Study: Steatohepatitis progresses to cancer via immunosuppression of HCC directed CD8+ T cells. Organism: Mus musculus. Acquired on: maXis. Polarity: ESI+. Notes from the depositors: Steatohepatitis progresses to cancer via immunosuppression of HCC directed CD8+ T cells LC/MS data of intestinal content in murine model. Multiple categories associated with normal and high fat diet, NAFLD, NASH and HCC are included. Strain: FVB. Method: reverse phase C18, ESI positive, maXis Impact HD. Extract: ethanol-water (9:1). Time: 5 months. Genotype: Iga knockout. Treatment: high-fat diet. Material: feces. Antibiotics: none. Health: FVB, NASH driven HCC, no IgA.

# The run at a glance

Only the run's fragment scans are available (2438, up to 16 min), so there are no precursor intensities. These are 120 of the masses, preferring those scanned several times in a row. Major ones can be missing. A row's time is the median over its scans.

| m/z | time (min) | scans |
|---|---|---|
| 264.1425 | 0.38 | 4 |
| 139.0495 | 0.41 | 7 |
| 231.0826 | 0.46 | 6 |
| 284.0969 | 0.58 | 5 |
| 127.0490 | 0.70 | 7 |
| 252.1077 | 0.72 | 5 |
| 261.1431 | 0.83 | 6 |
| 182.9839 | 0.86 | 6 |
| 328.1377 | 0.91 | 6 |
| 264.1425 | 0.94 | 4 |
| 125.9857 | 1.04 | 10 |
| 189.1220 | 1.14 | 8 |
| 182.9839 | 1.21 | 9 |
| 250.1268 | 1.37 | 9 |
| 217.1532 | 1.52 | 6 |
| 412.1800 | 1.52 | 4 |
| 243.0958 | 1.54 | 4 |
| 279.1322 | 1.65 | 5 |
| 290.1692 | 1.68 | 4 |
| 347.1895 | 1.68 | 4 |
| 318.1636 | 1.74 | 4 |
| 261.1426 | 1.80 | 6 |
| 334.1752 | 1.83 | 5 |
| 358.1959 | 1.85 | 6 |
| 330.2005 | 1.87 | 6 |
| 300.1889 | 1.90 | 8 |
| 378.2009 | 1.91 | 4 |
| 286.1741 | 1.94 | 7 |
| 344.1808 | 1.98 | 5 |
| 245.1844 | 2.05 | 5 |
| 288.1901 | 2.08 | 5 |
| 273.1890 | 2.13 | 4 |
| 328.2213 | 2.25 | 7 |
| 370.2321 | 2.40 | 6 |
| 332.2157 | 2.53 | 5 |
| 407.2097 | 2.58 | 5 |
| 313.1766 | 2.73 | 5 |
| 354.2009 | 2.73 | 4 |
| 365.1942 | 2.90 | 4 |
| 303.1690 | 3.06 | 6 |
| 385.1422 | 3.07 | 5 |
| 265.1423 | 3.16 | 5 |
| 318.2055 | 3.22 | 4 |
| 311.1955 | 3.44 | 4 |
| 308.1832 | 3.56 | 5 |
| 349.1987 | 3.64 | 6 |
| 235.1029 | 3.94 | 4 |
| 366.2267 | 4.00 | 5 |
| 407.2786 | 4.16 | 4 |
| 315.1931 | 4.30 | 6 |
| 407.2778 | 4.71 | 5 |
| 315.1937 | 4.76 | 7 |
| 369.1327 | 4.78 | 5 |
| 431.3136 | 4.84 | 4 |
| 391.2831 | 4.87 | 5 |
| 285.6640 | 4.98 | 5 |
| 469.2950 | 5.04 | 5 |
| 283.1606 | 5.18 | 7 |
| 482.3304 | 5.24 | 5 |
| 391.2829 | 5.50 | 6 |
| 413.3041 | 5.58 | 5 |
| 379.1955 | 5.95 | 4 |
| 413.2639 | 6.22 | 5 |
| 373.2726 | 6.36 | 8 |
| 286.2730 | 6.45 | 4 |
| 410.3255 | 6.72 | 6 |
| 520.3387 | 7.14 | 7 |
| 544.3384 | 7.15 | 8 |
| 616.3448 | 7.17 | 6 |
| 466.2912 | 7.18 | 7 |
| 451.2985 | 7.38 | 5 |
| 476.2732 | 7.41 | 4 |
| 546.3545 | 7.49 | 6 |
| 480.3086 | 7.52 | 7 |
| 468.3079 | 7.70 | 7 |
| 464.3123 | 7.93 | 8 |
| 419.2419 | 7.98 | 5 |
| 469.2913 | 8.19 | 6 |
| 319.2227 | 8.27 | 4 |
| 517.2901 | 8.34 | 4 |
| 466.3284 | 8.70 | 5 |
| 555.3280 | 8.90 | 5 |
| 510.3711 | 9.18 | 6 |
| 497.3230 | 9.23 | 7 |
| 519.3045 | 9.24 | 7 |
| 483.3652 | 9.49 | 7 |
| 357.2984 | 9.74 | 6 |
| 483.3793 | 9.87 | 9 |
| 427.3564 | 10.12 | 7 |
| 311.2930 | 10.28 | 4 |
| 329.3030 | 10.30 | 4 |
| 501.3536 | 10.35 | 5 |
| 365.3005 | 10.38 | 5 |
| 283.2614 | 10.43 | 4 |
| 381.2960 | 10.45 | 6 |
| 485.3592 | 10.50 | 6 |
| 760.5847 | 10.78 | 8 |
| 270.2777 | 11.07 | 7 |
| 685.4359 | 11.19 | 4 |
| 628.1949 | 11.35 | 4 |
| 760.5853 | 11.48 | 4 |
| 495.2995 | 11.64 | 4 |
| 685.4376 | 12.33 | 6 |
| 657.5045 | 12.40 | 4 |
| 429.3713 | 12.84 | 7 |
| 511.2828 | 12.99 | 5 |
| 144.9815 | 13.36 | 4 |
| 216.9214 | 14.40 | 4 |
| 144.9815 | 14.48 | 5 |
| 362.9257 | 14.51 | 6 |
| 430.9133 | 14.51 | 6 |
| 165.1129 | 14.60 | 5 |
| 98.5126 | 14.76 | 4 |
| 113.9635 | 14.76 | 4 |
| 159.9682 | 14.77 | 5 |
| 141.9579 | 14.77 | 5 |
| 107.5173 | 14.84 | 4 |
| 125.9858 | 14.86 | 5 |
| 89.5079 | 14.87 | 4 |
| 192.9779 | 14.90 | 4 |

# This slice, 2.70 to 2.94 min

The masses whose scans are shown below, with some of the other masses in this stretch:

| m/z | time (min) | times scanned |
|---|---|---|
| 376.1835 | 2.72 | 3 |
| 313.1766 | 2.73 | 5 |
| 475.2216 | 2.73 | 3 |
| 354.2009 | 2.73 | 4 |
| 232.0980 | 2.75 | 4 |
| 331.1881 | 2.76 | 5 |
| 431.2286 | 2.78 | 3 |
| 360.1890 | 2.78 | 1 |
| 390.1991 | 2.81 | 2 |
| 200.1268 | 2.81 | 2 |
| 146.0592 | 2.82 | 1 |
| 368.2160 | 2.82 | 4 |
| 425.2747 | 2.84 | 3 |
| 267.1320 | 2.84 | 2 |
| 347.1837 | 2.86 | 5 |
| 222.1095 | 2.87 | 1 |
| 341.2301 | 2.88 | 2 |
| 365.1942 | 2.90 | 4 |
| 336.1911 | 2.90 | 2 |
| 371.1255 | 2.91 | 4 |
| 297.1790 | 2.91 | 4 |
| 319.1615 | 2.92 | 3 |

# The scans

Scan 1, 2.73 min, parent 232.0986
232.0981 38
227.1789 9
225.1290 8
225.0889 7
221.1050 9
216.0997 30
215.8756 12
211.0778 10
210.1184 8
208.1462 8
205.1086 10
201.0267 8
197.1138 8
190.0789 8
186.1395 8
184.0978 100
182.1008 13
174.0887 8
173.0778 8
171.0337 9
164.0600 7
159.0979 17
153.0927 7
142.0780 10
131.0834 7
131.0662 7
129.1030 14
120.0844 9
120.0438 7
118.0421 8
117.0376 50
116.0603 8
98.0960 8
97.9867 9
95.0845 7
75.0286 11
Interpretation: Tentatively 1-(4-methylsulfanylbutanoyl)pyrrolidine-2-carboxylic acid, CSCCCC(=O)N1CCCC1C(=O)O (C10H17NO3S, [M+H]+). Class: Carboxylic acids and derivatives. This scan alone may not settle the call.
Structure candidates for C10H17NO3S [M+H]+, most likely first:
  1-(4-methylsulfanylbutanoyl)pyrrolidine-2-carboxylic acid, CSCCCC(=O)N1CCCC1C(=O)O 0.60
  not listed 0.40

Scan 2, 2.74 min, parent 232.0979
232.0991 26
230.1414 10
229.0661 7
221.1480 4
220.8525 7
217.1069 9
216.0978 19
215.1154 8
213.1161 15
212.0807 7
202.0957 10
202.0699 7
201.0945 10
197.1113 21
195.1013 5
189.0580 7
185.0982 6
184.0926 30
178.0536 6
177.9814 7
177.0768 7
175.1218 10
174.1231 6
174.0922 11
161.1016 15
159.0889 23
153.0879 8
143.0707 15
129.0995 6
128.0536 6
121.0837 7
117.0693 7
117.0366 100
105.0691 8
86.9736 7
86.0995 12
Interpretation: Tentatively 1-(4-methylsulfanylbutanoyl)pyrrolidine-2-carboxylic acid, CSCCCC(=O)N1CCCC1C(=O)O (C10H17NO3S, [M+H]+). Class: Carboxylic acids and derivatives. This scan alone may not settle the call.
Structure candidates for C10H17NO3S [M+H]+, most likely first:
  1-(4-methylsulfanylbutanoyl)pyrrolidine-2-carboxylic acid, CSCCCC(=O)N1CCCC1C(=O)O 0.60
  not listed 0.40

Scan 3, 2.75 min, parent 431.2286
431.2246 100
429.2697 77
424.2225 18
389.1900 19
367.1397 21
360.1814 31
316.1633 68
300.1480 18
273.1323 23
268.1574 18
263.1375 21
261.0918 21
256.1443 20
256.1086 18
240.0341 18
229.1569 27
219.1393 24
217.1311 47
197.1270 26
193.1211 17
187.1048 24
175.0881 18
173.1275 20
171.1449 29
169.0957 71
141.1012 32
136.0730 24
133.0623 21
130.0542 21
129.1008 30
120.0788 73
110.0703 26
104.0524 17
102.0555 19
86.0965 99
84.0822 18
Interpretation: Best ion formula, uncertain: C22H31N4O5+. This scan alone may not settle the call.

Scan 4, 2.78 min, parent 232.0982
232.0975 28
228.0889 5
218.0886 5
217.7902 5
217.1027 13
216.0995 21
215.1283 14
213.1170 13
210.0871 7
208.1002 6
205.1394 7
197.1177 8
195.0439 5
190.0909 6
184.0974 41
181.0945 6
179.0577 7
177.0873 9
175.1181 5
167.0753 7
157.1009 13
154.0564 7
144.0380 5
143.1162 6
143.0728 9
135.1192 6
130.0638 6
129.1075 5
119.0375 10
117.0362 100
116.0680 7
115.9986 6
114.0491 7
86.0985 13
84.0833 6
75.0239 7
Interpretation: Tentatively 1-(4-methylsulfanylbutanoyl)pyrrolidine-2-carboxylic acid, CSCCCC(=O)N1CCCC1C(=O)O (C10H17NO3S, [M+H]+). Class: Carboxylic acids and derivatives. This scan alone may not settle the call.
Structure candidates for C10H17NO3S [M+H]+, most likely first:
  1-(4-methylsulfanylbutanoyl)pyrrolidine-2-carboxylic acid, CSCCCC(=O)N1CCCC1C(=O)O 0.61
  not listed 0.39

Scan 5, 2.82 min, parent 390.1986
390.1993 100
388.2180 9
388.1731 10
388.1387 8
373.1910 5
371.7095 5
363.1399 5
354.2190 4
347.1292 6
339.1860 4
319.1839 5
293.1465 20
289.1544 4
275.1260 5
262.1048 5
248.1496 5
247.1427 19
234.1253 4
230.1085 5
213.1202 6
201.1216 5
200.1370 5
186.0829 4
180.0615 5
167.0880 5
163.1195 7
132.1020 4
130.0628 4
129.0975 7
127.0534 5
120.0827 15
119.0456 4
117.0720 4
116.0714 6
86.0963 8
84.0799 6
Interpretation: C18H29N3NaO5+; most likely C18H29N3O5 as [M+Na]+. No structure assigned. Class: Polypeptides. Another ion of the same compound would help confirm this.

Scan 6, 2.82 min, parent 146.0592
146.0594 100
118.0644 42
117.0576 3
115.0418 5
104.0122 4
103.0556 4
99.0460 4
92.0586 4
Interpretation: Composition C9H8NO+; not identified further.

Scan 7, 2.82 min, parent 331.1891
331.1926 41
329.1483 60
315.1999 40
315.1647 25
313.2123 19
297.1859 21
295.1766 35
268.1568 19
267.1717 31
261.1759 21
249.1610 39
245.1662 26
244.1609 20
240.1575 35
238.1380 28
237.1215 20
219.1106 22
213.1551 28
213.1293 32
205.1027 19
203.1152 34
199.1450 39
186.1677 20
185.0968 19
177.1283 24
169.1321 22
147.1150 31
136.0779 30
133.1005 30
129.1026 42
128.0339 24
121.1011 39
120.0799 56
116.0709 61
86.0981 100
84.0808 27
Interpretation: Neutral losses: CH2O2 + H2O to 267.1717. Fragments with one fitting formula: 121.1011 C9H13+, 116.0709 C5H10NO2+, 84.0808 C5H10N+. Commonly read as 84.0808 (lysine or pipecolate immonium), though other structures fit. Formula: undetermined. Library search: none.

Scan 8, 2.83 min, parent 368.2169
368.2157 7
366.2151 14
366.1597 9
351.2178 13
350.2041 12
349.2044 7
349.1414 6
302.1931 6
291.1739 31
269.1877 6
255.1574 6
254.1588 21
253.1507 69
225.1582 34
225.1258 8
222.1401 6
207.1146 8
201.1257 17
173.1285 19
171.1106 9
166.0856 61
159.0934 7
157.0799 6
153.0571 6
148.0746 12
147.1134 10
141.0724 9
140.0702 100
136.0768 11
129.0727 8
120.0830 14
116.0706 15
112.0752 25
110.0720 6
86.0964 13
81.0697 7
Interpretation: Comes out with scan 5, and the two masses fit one molecule, C18H29N3O5, as [M+Na]+ there and [M+H]+ here. So this ion is probably C18H30N3O5+.
Structure candidates for C18H29N3O5 [M+H]+, most likely first:
  CCC(C)C(NC(=O)C1CCCN1C(C)=O)C(=O)N1CCCC1C(=O)O (in silico) 0.09
  CC(=O)N1CCCC1C(=O)NC(CC(C)C)C(=O)N1CCCC1C(=O)O (in silico) 0.05
  not listed 0.86

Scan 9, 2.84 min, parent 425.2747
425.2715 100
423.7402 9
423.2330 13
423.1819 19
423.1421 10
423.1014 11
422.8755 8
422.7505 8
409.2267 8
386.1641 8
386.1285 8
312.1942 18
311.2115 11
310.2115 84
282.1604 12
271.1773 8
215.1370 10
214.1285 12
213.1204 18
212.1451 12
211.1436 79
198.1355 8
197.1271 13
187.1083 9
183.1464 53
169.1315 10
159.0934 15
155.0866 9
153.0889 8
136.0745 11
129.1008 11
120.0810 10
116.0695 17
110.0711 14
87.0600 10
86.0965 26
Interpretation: C21H37N4O5+; most likely C21H36N4O5 as [M+H]+. No structure assigned.
Structure candidates for C21H36N4O5 [M+H]+, most likely first:
  CC(C)CC(N)C(=O)N1CCCC1C(=O)NC(C(=O)N1CCCC1C(=O)O)C(C)C (in silico) 0.07
  CCC(C)C(N)C(=O)N1CCCC1C(=O)NC(C(=O)N1CCCC1C(=O)O)C(C)C (in silico) 0.05
  not listed 0.88

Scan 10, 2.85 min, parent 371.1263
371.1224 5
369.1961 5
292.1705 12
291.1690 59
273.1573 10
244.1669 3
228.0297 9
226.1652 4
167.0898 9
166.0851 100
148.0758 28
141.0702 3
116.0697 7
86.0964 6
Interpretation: Neutral losses: SO3 to 291.1690. Fragments with one fitting formula: 116.0697 C5H10NO2+, 86.0964 C5H12N+. Candidate ion formulas, none certain: C16H23N2O6S+ 0.13. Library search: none.

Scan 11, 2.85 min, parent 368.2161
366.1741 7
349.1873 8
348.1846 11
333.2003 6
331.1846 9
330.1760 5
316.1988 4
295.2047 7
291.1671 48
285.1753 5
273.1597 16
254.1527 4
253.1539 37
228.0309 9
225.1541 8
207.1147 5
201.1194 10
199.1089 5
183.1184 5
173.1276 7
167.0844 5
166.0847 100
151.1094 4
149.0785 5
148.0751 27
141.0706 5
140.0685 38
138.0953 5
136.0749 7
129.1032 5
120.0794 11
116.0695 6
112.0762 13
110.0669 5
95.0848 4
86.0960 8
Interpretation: Appears at about the same time as scan 5, and the two masses fit one molecule, C18H29N3O5, as [M+Na]+ there and [M+H]+ here. The ion is then C18H30N3O5+.
Structure candidates for C18H29N3O5 [M+H]+, most likely first:
  CCC(C)C(NC(=O)C1CCCN1C(C)=O)C(=O)N1CCCC1C(=O)O (in silico) 0.09
  CC(=O)N1CCCC1C(=O)NC(CC(C)C)C(=O)N1CCCC1C(=O)O (in silico) 0.05
  not listed 0.86

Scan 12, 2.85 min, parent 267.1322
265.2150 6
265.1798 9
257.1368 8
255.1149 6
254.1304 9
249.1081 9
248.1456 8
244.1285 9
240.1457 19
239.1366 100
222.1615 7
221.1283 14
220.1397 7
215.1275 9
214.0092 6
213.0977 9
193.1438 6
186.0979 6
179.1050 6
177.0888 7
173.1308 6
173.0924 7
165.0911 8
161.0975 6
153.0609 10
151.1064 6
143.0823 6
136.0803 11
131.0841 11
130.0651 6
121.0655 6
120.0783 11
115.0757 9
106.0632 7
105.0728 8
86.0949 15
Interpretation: Neutral losses: CO to 239.1366, CH2O2 to 221.1283. Candidate ion formulas, none certain: C13H19N2O4+ 0.77. Top candidate: [M+H]+ of C13H18N2O4. Under C13H19N2O4+: fragment formulas: 239.1366 C12H19N2O3+, 221.1283 C12H17N2O2+, 131.0841 C10H11+, 86.0949 C5H12N+. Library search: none.

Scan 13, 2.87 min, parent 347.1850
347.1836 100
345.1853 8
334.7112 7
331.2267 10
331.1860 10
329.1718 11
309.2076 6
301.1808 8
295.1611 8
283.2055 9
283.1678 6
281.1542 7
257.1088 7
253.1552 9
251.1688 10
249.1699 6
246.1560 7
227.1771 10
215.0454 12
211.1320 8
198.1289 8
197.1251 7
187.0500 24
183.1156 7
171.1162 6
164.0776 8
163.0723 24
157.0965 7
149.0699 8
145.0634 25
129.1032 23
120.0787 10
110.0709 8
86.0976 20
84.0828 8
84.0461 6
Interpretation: Neutral losses: CH2O2 to 301.1808, CH2O2 + H2O to 283.1678. Fragments with one fitting formula: 129.1032 C6H13N2O+, 86.0976 C5H12N+. Commonly read as 86.0976 (leucine or isoleucine immonium), though other structures fit. Formula: undetermined. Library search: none.

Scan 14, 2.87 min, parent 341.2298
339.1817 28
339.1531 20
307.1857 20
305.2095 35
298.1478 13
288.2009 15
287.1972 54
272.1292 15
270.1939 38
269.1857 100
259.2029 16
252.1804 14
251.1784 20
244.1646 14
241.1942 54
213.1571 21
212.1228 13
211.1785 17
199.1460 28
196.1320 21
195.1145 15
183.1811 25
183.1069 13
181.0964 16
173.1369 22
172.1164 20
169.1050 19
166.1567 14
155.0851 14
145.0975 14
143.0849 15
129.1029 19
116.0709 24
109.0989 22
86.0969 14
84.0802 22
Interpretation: Neutral losses: 2 H2O to 305.2095, 3 H2O to 287.1972. Fragments with one fitting formula: 116.0709 C5H10NO2+, 86.0969 C5H12N+, 84.0802 C5H10N+. Commonly read as 84.0802 (lysine or pipecolate immonium), though other structures fit. Formula: undetermined. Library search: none.

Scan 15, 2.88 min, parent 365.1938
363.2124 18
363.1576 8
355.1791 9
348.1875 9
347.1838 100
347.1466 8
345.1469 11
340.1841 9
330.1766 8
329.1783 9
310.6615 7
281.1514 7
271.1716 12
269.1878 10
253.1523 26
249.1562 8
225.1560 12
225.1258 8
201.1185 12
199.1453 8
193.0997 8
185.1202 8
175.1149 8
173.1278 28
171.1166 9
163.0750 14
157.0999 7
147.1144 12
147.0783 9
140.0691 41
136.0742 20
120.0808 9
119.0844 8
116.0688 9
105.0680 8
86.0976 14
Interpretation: Neutral losses: H2O to 347.1838. Best ion formula, uncertain: C21H25N4O2+. May be an in-source fragment.

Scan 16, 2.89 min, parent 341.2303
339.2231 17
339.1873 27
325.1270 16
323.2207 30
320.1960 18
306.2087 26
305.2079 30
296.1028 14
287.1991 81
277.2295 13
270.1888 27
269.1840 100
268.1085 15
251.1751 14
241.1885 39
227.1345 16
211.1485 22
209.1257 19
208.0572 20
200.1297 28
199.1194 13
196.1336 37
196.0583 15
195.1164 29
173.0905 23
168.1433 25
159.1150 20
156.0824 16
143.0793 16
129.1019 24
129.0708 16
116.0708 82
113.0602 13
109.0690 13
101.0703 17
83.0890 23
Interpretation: Neutral losses: H2O to 323.2207, 2 H2O to 305.2079, 3 H2O to 287.1991. Fragments with one fitting formula: 116.0708 C5H10NO2+, 101.0703 C4H9N2O+. Candidate ion formulas, none certain: C15H29N6O3+ 0.14. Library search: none.

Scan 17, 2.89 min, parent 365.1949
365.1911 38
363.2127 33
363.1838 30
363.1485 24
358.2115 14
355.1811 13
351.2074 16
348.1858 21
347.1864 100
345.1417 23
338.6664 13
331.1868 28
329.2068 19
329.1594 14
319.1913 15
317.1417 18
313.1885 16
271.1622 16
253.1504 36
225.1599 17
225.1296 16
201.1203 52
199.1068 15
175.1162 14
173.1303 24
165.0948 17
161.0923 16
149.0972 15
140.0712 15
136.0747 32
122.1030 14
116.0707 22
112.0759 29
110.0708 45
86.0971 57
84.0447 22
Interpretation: Neutral losses: H2O to 347.1864, CH2O2 to 319.1913. Fragments with one fitting formula: 116.0707 C5H10NO2+, 86.0971 C5H12N+, 84.0447 C4H6NO+. Commonly read as 86.0971 (leucine or isoleucine immonium), 84.0447 (glutamate or glutamine fragment), though other structures fit. Formula: undetermined. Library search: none.

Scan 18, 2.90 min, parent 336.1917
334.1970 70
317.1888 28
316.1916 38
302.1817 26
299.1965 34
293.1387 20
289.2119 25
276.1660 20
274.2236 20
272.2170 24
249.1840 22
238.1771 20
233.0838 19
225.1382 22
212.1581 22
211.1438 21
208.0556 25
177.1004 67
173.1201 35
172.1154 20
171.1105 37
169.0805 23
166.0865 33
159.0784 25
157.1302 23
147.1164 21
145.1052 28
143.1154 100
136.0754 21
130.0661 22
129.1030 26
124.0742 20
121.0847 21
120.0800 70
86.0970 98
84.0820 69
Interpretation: Composition C17H26N3O4+; not identified further. This scan alone may not settle the call.

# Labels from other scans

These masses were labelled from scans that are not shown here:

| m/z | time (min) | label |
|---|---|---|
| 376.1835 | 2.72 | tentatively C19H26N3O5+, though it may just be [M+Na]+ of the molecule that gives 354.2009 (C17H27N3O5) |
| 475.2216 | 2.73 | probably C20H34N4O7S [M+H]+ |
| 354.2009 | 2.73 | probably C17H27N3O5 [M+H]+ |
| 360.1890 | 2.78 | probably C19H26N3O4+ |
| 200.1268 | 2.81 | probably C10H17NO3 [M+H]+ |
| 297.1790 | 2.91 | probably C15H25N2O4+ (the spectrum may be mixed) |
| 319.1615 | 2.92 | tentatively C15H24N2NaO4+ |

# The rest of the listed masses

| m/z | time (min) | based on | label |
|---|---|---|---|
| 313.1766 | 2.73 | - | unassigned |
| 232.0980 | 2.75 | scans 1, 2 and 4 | tentatively 1-(4-methylsulfanylbutanoyl)pyrrolidine-2-carboxylic acid, C10H17NO3S [M+H]+ |
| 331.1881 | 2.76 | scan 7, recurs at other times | unassigned (perhaps background, or a peak's tail) |
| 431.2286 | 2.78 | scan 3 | tentatively C22H31N4O5+ |
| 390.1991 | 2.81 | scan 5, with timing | probably [M+Na]+ of the molecule that gives 368.2160 (C18H29N3O5) |
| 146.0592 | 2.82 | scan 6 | C9H8NO+ |
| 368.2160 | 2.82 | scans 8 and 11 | probably C18H29N3O5 [M+H]+ |
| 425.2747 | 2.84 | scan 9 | probably C21H36N4O5 [M+H]+ |
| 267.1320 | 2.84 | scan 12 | unassigned |
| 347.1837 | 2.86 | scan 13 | unassigned |
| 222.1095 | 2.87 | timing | probably [M+Na]+ of the molecule that gives 200.1268 (C10H17NO3) |
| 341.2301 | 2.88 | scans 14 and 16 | unassigned |
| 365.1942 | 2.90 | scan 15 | tentatively C21H25N4O2+ |
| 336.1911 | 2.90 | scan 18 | probably C17H26N3O4+ |
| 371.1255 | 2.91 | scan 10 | unassigned |

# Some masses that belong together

- At 2.81 min, 2 masses probably come from one molecule, C10H17NO3: 200.1268 [M+H]+ and 222.1095 [M+Na]+.
- At 2.82 min, 2 masses probably come from one molecule, C18H29N3O5: 368.2160 [M+H]+ and 390.1991 [M+Na]+.